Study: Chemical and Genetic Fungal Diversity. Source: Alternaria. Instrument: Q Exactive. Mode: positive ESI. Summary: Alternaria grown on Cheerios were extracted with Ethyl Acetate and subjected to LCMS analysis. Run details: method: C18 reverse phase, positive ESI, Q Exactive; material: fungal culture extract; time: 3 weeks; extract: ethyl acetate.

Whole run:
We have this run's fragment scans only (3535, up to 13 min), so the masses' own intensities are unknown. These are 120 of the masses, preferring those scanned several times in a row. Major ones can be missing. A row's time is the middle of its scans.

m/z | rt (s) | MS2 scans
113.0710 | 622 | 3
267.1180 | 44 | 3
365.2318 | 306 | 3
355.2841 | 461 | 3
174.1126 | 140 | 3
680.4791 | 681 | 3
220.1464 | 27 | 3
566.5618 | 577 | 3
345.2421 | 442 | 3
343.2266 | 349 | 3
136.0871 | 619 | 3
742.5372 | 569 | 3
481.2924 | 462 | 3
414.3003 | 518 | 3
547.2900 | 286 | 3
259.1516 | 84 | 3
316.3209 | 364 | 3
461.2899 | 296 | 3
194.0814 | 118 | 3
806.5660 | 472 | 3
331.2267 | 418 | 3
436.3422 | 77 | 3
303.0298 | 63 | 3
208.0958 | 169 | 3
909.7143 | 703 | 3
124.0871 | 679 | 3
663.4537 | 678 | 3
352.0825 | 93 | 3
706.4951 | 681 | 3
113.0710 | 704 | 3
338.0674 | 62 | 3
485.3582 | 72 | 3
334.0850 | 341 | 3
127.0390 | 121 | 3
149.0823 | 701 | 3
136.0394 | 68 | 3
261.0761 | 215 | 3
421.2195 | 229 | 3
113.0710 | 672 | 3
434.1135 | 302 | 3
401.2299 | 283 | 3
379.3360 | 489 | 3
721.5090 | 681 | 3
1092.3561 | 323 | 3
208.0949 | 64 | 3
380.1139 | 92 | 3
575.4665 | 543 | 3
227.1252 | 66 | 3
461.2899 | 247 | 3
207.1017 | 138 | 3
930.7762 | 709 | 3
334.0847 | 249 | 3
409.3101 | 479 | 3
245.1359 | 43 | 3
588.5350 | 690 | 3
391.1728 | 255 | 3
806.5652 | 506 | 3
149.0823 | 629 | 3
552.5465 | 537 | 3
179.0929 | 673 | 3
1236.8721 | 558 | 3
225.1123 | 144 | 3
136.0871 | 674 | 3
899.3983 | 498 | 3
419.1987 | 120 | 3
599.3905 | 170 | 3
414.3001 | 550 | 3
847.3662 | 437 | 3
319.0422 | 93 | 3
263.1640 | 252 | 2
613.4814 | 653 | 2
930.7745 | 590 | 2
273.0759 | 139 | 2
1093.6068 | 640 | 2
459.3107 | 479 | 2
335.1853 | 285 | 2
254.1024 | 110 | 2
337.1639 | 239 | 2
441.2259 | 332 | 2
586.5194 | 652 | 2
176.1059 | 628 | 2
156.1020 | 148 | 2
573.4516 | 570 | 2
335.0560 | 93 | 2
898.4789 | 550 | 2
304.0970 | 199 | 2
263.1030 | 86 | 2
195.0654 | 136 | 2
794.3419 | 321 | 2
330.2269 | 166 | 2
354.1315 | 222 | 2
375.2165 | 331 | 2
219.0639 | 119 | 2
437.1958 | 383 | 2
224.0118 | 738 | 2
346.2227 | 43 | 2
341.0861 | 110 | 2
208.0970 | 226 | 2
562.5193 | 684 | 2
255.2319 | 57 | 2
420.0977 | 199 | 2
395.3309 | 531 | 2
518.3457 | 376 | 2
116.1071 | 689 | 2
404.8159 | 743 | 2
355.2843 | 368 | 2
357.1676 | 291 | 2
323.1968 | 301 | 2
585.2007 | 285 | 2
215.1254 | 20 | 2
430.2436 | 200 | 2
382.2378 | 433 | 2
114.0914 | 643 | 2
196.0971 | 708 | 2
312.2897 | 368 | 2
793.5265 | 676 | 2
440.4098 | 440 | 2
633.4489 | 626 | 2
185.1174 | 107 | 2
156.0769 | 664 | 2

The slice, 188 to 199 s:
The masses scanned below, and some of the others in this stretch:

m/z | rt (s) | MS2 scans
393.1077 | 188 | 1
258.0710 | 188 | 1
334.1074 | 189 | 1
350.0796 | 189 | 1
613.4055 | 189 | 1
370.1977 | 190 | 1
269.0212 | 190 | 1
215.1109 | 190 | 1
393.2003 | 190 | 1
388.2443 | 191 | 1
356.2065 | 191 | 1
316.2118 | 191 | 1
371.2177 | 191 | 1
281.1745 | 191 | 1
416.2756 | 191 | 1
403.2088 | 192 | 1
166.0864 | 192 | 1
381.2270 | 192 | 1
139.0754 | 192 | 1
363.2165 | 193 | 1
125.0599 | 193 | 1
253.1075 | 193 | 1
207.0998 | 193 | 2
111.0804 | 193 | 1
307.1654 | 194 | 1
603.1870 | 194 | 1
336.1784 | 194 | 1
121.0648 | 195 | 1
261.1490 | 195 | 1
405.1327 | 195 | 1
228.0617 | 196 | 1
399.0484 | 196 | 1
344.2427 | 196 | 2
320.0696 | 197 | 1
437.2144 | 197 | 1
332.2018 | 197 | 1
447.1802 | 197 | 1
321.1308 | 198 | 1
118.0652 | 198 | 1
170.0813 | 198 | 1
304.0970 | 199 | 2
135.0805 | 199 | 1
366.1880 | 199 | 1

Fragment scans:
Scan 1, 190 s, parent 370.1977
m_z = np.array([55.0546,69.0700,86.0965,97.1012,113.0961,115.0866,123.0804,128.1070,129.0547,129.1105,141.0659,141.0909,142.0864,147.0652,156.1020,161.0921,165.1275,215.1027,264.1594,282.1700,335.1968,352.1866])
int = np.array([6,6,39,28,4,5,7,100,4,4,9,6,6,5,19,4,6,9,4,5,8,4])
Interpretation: Ion C17H28N3O6+, likely [M+H]+ of C17H27N3O6; structure open. Estimated probability 0.81. Likely class: Carboxylic acids and derivatives.
Peaks:
- 282.1700 C15H24NO4+ (C2H4N2O2 lost)
- 264.1594 C15H22NO3+ (C2H6N2O3 lost)
- 215.1027 C9H15N2O4+ (C8H13NO2 lost)
- 165.1275 C11H17O+
- 156.1020 C8H14NO2+
- 147.0652 C6H11O4+
- 142.0864 C7H12NO2+
- 141.0909 C8H13O2+
- 141.0659 C6H9N2O2+
- 128.1070 C7H14NO+
- 123.0804 C8H11O+
- 115.0866 C5H11N2O+
- 113.0961 C7H13O+
- 97.1012 C7H13+
- 86.0965 C5H12N+
- 69.0700 C5H9+
- 55.0546 C4H7+

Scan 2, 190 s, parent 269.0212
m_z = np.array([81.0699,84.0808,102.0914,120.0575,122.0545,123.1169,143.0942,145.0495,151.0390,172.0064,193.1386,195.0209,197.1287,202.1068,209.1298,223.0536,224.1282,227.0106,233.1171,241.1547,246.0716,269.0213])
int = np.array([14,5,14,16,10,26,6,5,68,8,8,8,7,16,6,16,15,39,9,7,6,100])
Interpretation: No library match. No formula scored well. Mass differences fit C2H2O to 227.0106, C2H2O3 to 195.0209.

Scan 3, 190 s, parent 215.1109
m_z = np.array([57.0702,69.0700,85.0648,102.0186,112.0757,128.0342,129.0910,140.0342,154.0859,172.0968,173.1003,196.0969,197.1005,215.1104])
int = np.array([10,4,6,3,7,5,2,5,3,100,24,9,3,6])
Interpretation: The ion is C10H16NO4+. What was isolated is the M+1 isotope of that ion. Estimated probability 0.98.

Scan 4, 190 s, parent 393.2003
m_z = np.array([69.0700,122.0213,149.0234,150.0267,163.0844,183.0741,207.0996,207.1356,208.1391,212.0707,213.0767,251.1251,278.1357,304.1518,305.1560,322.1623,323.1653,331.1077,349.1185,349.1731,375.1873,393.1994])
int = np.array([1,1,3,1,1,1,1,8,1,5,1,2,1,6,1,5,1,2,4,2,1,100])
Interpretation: Tentative composition C18H30N2NaO6+. Estimated probability 0.82.
Peaks:
- 393.1994 precursor
- 349.1731 C16H26N2NaO5+ (C2H4O lost)
- 322.1623 C15H25NNaO5+ (C3H5NO lost)
- 304.1518 C15H23NNaO4+ (C3H7NO2 lost)
- 278.1357 C13H21NNaO4+ (C5H9NO2 lost)
- 251.1251 C12H20NaO4+ (C6H10N2O2 lost)
- 212.0707 C13H10NO2+
- 207.1356 C11H20NaO2+ (C7H10N2O4 lost)
- 207.0996 C10H16NaO3+ (C8H14N2O3 lost)
- 183.0741 C6H12N2NaO3+
- 163.0844 C7H12N2NaO+
- 149.0234 C8H5O3+
- 122.0213 C4H5NNaO2+
- 69.0700 C5H9+

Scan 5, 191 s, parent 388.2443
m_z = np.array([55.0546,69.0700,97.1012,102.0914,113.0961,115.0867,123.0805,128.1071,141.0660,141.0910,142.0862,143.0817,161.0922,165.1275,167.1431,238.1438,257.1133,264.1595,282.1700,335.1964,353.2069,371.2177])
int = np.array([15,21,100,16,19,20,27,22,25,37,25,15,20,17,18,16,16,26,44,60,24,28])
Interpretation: Ion C18H34N3O6+, likely [M+NH4]+ of C18H30N2O6; structure open. Estimated probability 0.80.
Peaks:
- 371.2177 C18H31N2O6+ (NH3 lost)
- 353.2069 C18H29N2O5+ (H2O + NH3 lost)
- 335.1964 C18H27N2O4+ (2 H2O + NH3 lost)
- 282.1700 C15H24NO4+ (C3H10N2O2 lost)
- 264.1595 C15H22NO3+
- 257.1133 C11H17N2O5+ (C7H17NO lost)
- 238.1438 C13H20NO3+ (C5H14N2O3 lost)
- 167.1431 C11H19O+
- 165.1275 C11H17O+
- 161.0922 C6H13N2O3+
- 143.0817 C6H11N2O2+
- 142.0862 C7H12NO2+
- 141.0910 C8H13O2+
- 141.0660 C6H9N2O2+
- 128.1071 C7H14NO+
- 123.0805 C8H11O+
- 115.0867 C5H11N2O+
- 113.0961 C7H13O+
- 102.0914 C5H12NO+
- 97.1012 C7H13+
- 69.0700 C5H9+
- 55.0546 C4H7+

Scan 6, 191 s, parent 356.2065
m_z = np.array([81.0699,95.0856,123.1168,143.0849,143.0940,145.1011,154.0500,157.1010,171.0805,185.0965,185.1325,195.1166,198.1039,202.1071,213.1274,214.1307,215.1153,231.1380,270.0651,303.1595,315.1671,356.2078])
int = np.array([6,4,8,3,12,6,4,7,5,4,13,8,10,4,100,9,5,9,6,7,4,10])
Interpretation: Ion C18H30NO6+, likely [M+NH4]+ of C18H26O6; structure open. Estimated probability 0.75.
Peaks:
- 356.2078 precursor
- 303.1595 C18H23O4+ (2 H2O + NH3 lost)
- 231.1380 C15H19O2+
- 213.1274 C15H17O+
- 202.1071 C9H16NO4+ (C9H14O2 lost)
- 195.1166 C15H15+
- 185.1325 C14H17+
- 185.0965 C13H13O+
- 171.0805 C12H11O+
- 157.1010 C12H13+
- 154.0500 C7H8NO3+
- 145.1011 C11H13+
- 123.1168 C9H15+
- 95.0856 C7H11+
- 81.0699 C6H9+

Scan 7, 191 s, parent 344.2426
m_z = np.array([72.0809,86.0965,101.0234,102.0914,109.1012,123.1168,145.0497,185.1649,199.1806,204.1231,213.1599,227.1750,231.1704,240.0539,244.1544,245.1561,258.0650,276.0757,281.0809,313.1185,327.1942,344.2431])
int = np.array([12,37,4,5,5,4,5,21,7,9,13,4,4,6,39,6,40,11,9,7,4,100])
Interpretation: Tentative composition C18H34NO5+. A better scan would help confirm this.

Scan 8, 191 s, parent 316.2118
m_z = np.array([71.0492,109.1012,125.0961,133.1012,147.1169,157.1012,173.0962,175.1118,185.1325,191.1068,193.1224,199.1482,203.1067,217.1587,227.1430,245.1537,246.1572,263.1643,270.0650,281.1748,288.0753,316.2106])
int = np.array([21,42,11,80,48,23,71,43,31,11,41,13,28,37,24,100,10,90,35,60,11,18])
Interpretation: Ion C16H30NO5+, likely [M+NH4]+ of C16H26O5; structure open. Estimated probability 0.98.
Peaks:
- 316.2106 precursor
- 281.1748 C16H25O4+ (H2O + NH3 lost)
- 263.1643 C16H23O3+ (2 H2O + NH3 lost)
- 245.1537 C16H21O2+
- 227.1430 C16H19O+
- 217.1587 C15H21O+
- 203.1067 C13H15O2+
- 199.1482 C15H19+
- 185.1325 C14H17+
- 173.0962 C12H13O+
- 157.1012 C12H13+
- 147.1169 C11H15+
- 133.1012 C10H13+
- 125.0961 C8H13O+ (C8H17NO4 lost)
- 109.1012 C8H13+
- 71.0492 C4H7O+

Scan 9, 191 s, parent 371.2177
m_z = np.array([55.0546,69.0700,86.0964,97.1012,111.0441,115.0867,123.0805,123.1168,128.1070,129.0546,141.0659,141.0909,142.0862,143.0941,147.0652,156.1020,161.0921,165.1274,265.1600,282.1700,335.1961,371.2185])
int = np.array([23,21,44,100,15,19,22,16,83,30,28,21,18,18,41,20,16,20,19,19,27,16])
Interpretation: Elutes with scan 5, and the two masses fit one molecule, C18H30N2O6, as [M+NH4]+ there and [M+H]+ here. The ion is then C18H31N2O6+.
Peaks:
- 371.2185 precursor
- 335.1961 C18H27N2O4+ (2 H2O lost)
- 282.1700 C15H24NO4+ (C3H7NO2 lost)
- 165.1274 C11H17O+
- 161.0921 C6H13N2O3+
- 156.1020 C8H14NO2+
- 147.0652 C6H11O4+
- 142.0862 C7H12NO2+
- 141.0909 C8H13O2+
- 141.0659 C6H9N2O2+
- 129.0546 C6H9O3+
- 128.1070 C7H14NO+
- 123.1168 C9H15+
- 123.0805 C8H11O+
- 115.0867 C5H11N2O+
- 111.0441 C6H7O2+
- 97.1012 C7H13+
- 86.0964 C5H12N+
- 69.0700 C5H9+
- 55.0546 C4H7+

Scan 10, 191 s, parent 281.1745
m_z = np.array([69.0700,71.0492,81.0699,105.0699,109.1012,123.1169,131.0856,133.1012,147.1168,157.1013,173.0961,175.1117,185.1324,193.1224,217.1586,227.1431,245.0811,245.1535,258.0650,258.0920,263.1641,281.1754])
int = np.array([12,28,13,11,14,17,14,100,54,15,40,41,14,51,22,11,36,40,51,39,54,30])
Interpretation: The ion is C16H25O4+. Estimated probability 1.00.
Peaks:
- 281.1754 precursor
- 263.1641 C16H23O3+ (H2O lost)
- 245.1535 C16H21O2+ (2 H2O lost)
- 227.1431 C16H19O+ (3 H2O lost)
- 217.1586 C15H21O+ (CH2O2 + H2O lost)
- 193.1224 C12H17O2+ (C4H8O2 lost)
- 185.1324 C14H17+
- 175.1117 C12H15O+ (C4H10O3 lost)
- 147.1168 C11H15+ (C5H10O4 lost)
- 133.1012 C10H13+ (C6H12O4 lost)
- 131.0856 C10H11+ (C6H14O4 lost)
- 123.1169 C9H15+ (C7H10O4 lost)
- 109.1012 C8H13+ (C8H12O4 lost)
- 105.0699 C8H9+ (C8H16O4 lost)
- 81.0699 C6H9+
- 71.0492 C4H7O+
- 69.0700 C5H9+

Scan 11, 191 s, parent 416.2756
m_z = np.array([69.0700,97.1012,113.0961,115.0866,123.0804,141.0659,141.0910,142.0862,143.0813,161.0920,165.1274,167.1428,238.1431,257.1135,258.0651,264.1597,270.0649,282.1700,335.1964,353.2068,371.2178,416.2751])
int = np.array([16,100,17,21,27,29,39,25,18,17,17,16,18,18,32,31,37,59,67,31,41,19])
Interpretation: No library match. Formula candidates: C20H38N3O6+, score 0.35. Mass differences fit C2H7N to 371.2178. Fragments with one fitting formula: 167.1428 C11H19O+, 165.1274 C11H17O+, 161.0920 C6H13N2O3+, 143.0813 C6H11N2O2+, 142.0862 C7H12NO2+, 141.0910 C8H13O2+, 141.0659 C6H9N2O2+, 123.0804 C8H11O+, 115.0866 C5H11N2O+, 113.0961 C7H13O+, 97.1012 C7H13+, 69.0700 C5H9+.

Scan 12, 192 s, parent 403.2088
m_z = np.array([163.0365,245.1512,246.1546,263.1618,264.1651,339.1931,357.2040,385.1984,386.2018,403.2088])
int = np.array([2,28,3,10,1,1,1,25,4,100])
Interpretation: Ion C21H32NaO6+, likely [M+Na]+ of C21H32O6; structure open. Estimated probability 0.74.
Peaks:
- 403.2088 precursor
- 385.1984 C21H30NaO5+ (H2O lost)
- 263.1618 C14H24NaO3+ (C7H8O3 lost)
- 245.1512 C14H22NaO2+ (C7H10O4 lost)
- 163.0365 C7H8NaO3+

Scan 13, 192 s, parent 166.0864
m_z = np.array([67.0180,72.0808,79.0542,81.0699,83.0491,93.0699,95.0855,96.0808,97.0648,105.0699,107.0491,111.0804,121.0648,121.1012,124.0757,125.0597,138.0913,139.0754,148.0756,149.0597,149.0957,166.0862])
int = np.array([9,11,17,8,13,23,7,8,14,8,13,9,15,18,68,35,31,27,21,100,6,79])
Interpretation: The ion is C9H12NO2+. Estimated probability 0.98.
Peaks:
- 166.0862 precursor
- 149.0597 C9H9O2+ (NH3 lost)
- 148.0756 C9H10NO+ (H2O lost)
- 139.0754 C8H11O2+ (HCN lost)
- 138.0913 C8H12NO+ (CO lost)
- 125.0597 C7H9O2+ (C2H3N lost)
- 124.0757 C7H10NO+ (C2H2O lost)
- 121.0648 C8H9O+ (CH3NO lost)
- 111.0804 C7H11O+ (C2HNO lost)
- 107.0491 C7H7O+ (C2H5NO lost)
- 105.0699 C8H9+ (CH3NO2 lost)
- 97.0648 C6H9O+ (C3H3NO lost)
- 96.0808 C6H10N+ (C3H2O2 lost)
- 95.0855 C7H11+ (C2HNO2 lost)
- 93.0699 C7H9+ (C2H3NO2 lost)
- 83.0491 C5H7O+ (C4H5NO lost)
- 81.0699 C6H9+ (C3H3NO2 lost)
- 79.0542 C6H7+ (C3H5NO2 lost)
- 67.0180 C4H3O+ (C5H9NO lost)

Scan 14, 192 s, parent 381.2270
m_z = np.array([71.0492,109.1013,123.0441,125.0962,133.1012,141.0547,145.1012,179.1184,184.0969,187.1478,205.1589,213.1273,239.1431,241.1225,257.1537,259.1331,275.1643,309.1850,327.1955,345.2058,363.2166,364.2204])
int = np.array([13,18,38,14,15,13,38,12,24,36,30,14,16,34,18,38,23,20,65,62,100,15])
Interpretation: Appears at about the same time as scan 12, and the two masses fit one molecule, C21H32O6, as [M+Na]+ there and [M+H]+ here. The ion is then C21H33O6+.
Peaks:
- 363.2166 C21H31O5+ (H2O lost)
- 345.2058 C21H29O4+ (2 H2O lost)
- 327.1955 C21H27O3+ (3 H2O lost)
- 309.1850 C21H25O2+
- 275.1643 C17H23O3+ (C4H10O3 lost)
- 205.1589 C14H21O+ (C7H12O5 lost)
- 187.1478 C14H19+ (C7H14O6 lost)
- 145.1012 C11H13+
- 141.0547 C7H9O3+
- 133.1012 C10H13+
- 125.0962 C8H13O+
- 123.0441 C7H7O2+
- 109.1013 C8H13+
- 71.0492 C4H7O+

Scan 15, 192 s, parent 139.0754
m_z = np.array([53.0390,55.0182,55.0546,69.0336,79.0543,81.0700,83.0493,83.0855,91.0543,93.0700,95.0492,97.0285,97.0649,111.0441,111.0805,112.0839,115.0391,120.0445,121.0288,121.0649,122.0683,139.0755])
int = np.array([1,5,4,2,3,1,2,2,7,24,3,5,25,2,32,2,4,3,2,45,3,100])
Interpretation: The ion is C8H11O2+. Estimated probability 1.00.
Peaks:
- 139.0755 precursor
- 121.0649 C8H9O+ (H2O lost)
- 111.0805 C7H11O+ (CO lost)
- 97.0649 C6H9O+ (C2H2O lost)
- 97.0285 C5H5O2+ (C3H6 lost)
- 95.0492 C6H7O+ (C2H4O lost)
- 93.0700 C7H9+ (CH2O2 lost)
- 91.0543 C7H7+ (CH4O2 lost)
- 83.0855 C6H11+ (C2O2 lost)
- 79.0543 C6H7+ (C2H4O2 lost)
- 69.0336 C4H5O+ (C4H6O lost)
- 55.0546 C4H7+ (C4H4O2 lost)
- 55.0182 C3H3O+ (C5H8O lost)

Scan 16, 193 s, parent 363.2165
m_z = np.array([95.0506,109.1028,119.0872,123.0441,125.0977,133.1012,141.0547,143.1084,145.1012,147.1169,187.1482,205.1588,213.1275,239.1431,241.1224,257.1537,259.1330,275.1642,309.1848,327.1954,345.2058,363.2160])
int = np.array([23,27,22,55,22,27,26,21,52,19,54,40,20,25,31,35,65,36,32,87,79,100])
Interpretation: The ion is C21H31O5+. Estimated probability 1.00.
Peaks:
- 363.2160 precursor
- 345.2058 C21H29O4+ (H2O lost)
- 327.1954 C21H27O3+ (2 H2O lost)
- 309.1848 C21H25O2+ (3 H2O lost)
- 275.1642 C17H23O3+ (C4H8O2 lost)
- 259.1330 C16H19O3+ (C5H12O2 lost)
- 257.1537 C17H21O2+ (C4H10O3 lost)
- 213.1275 C15H17O+ (C6H14O4 lost)
- 205.1588 C14H21O+ (C7H10O4 lost)
- 187.1482 C14H19+ (C7H12O5 lost)
- 147.1169 C11H15+
- 145.1012 C11H13+
- 141.0547 C7H9O3+
- 133.1012 C10H13+
- 123.0441 C7H7O2+

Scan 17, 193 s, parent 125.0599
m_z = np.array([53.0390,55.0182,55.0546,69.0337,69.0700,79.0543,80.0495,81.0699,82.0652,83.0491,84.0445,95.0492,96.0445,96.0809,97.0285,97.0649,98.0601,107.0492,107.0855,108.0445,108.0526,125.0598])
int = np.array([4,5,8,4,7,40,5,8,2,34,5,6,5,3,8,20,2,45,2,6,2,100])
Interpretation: Ion C7H9O2+, likely [M+H]+ of C7H8O2; structure open. Estimated probability 0.86.
Peaks:
- 125.0598 precursor
- 107.0492 C7H7O+ (H2O lost)
- 97.0649 C6H9O+ (CO lost)
- 97.0285 C5H5O2+ (C2H4 lost)
- 95.0492 C6H7O+ (CH2O lost)
- 83.0491 C5H7O+ (C2H2O lost)
- 81.0699 C6H9+ (CO2 lost)
- 79.0543 C6H7+ (CH2O2 lost)
- 69.0700 C5H9+ (C2O2 lost)
- 69.0337 C4H5O+ (C3H4O lost)
- 55.0546 C4H7+ (C3H2O2 lost)
- 55.0182 C3H3O+ (C4H6O lost)
- 53.0390 C4H5+ (C3H4O2 lost)

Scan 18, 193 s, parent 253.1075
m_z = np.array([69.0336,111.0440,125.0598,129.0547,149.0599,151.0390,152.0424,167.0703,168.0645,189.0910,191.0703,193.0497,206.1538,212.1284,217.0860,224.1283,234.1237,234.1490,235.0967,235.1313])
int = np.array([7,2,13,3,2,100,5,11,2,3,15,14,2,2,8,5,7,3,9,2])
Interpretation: Ion C13H17O5+, likely [M+H]+ of C13H16O5; structure open. Estimated probability 0.99.
Peaks:
- 235.0967 C13H15O4+ (H2O lost)
- 217.0860 C13H13O3+ (2 H2O lost)
- 193.0497 C10H9O4+ (C3H8O lost)
- 191.0703 C11H11O3+ (C2H6O2 lost)
- 167.0703 C9H11O3+ (C4H6O2 lost)
- 151.0390 C8H7O3+ (C5H10O2 lost)
- 125.0598 C7H9O2+ (C6H8O3 lost)
- 69.0336 C4H5O+ (C9H12O4 lost)

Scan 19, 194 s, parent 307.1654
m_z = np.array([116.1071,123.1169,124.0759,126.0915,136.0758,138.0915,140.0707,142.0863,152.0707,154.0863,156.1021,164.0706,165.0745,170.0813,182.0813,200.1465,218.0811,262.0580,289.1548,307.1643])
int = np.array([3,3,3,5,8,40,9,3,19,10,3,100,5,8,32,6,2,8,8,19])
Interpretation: The ion is C16H23N2O4+. Estimated probability 0.99.
Peaks:
- 307.1643 precursor
- 289.1548 C16H21N2O3+ (H2O lost)
- 182.0813 C9H12NO3+ (C7H11NO lost)
- 170.0813 C8H12NO3+ (C8H11NO lost)
- 164.0706 C9H10NO2+ (C7H13NO2 lost)
- 154.0863 C8H12NO2+ (C8H11NO2 lost)
- 152.0707 C8H10NO2+ (C8H13NO2 lost)
- 140.0707 C7H10NO2+ (C9H13NO2 lost)
- 138.0915 C8H12NO+ (C8H11NO3 lost)
- 136.0758 C8H10NO+ (C8H13NO3 lost)
- 126.0915 C7H12NO+ (C9H11NO3 lost)

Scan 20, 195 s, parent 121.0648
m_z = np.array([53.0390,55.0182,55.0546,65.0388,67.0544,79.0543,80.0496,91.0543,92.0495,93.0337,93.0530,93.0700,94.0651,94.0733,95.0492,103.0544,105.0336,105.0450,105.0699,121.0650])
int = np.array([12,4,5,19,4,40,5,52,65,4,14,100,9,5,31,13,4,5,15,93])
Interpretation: The ion is C8H9O+. Estimated probability 1.00.
Peaks:
- 121.0650 precursor
- 103.0544 C8H7+ (H2O lost)
- 95.0492 C6H7O+ (C2H2 lost)
- 93.0700 C7H9+ (CO lost)
- 93.0337 C6H5O+ (C2H4 lost)
- 91.0543 C7H7+ (CH2O lost)
- 79.0543 C6H7+ (C2H2O lost)
- 67.0544 C5H7+ (C3H2O lost)
- 65.0388 C5H5+ (C3H4O lost)
- 55.0546 C4H7+ (C4H2O lost)
- 55.0182 C3H3O+ (C5H6 lost)
- 53.0390 C4H5+ (C4H4O lost)

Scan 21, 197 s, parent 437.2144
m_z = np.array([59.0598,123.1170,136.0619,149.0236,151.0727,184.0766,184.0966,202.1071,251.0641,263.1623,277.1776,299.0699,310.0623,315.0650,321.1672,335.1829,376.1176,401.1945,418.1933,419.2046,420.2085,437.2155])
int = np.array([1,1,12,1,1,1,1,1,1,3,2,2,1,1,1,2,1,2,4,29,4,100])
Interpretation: Ion C21H34NaO8+, likely [M+Na]+ of C21H34O8; structure open. Estimated probability 0.95.
Ranked candidates for C21H34O8 [M+Na]+:
- CC1=C(C)OC(=O)C(CC=CO)C(C)C(O)C(O)C(C)(O)CC(C)C(=O)C(O)C1 0.10
- other 0.90
Peaks:
- 437.2155 precursor
- 419.2046 C21H32NaO7+ (H2O lost)
- 335.1829 C17H28NaO5+ (C4H6O3 lost)
- 277.1776 C15H26NaO3+ (C6H8O5 lost)
- 263.1623 C14H24NaO3+ (C7H10O5 lost)

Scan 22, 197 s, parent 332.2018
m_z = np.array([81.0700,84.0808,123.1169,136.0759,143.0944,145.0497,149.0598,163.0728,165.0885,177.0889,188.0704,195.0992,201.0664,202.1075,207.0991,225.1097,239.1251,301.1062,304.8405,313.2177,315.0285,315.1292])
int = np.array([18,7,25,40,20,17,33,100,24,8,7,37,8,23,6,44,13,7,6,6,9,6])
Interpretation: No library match. No formula scored well. Fragments with one fitting formula: 136.0759 C8H10NO+, 123.1169 C9H15+, 84.0808 C5H10N+, 81.0700 C6H9+.

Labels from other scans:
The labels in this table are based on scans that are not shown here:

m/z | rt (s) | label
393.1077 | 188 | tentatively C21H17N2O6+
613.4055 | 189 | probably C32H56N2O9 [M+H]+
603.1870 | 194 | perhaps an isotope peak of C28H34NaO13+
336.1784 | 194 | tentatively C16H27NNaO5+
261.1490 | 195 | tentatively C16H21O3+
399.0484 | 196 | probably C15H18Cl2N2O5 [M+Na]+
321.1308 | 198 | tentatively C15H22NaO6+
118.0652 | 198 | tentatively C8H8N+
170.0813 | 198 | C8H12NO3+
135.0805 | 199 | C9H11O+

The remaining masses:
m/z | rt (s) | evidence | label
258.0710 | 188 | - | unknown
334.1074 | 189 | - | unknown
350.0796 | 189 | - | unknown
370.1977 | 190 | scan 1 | probably C17H27N3O6 [M+H]+
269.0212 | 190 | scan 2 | unknown
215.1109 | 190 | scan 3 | perhaps an isotope peak of C10H16NO4+
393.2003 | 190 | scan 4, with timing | probably [M+Na]+ of the molecule that gives 388.2443 (C18H30N2O6)
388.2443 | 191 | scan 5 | probably C18H30N2O6 [M+NH4]+
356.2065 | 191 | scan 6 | probably C18H26O6 [M+NH4]+
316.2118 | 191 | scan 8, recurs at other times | probably C16H26O5 [M+NH4]+ (perhaps background, or a peak's tail)
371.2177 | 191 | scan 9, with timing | probably [M+H]+ of the molecule that gives 388.2443 (C18H30N2O6)
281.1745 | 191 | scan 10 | C16H25O4+
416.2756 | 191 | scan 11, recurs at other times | unknown (perhaps background, or a peak's tail)
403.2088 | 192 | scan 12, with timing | probably [M+Na]+ of the molecule that gives 381.2270 (C21H32O6)
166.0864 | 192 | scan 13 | C9H12NO2+
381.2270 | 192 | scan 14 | probably C21H32O6 [M+H]+
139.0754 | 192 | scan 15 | C8H11O2+
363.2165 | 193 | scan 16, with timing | probably [M+H-H2O]+ of the molecule that gives 381.2270 (C21H32O6)
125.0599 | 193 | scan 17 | probably C7H8O2 [M+H]+
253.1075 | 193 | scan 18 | probably C13H16O5 [M+H]+
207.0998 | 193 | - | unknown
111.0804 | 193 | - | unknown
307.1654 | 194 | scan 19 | C16H23N2O4+
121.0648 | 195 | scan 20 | C8H9O+
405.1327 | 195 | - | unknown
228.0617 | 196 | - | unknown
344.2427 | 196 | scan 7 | tentatively C18H34NO5+
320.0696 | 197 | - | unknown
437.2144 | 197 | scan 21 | probably C21H34O8 [M+Na]+
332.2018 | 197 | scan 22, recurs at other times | unknown (perhaps background, or a peak's tail)
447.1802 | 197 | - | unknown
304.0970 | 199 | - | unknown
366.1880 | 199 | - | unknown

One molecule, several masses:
- At 191 s, 3 masses probably come from one molecule, C18H30N2O6: 388.2443 [M+NH4]+, 371.2177 [M+H]+ and 393.2003 [M+Na]+.
- At 192 s, 3 masses probably come from one molecule, C21H32O6: 381.2270 [M+H]+, 403.2088 [M+Na]+ and 363.2165 [M+H-H2O]+.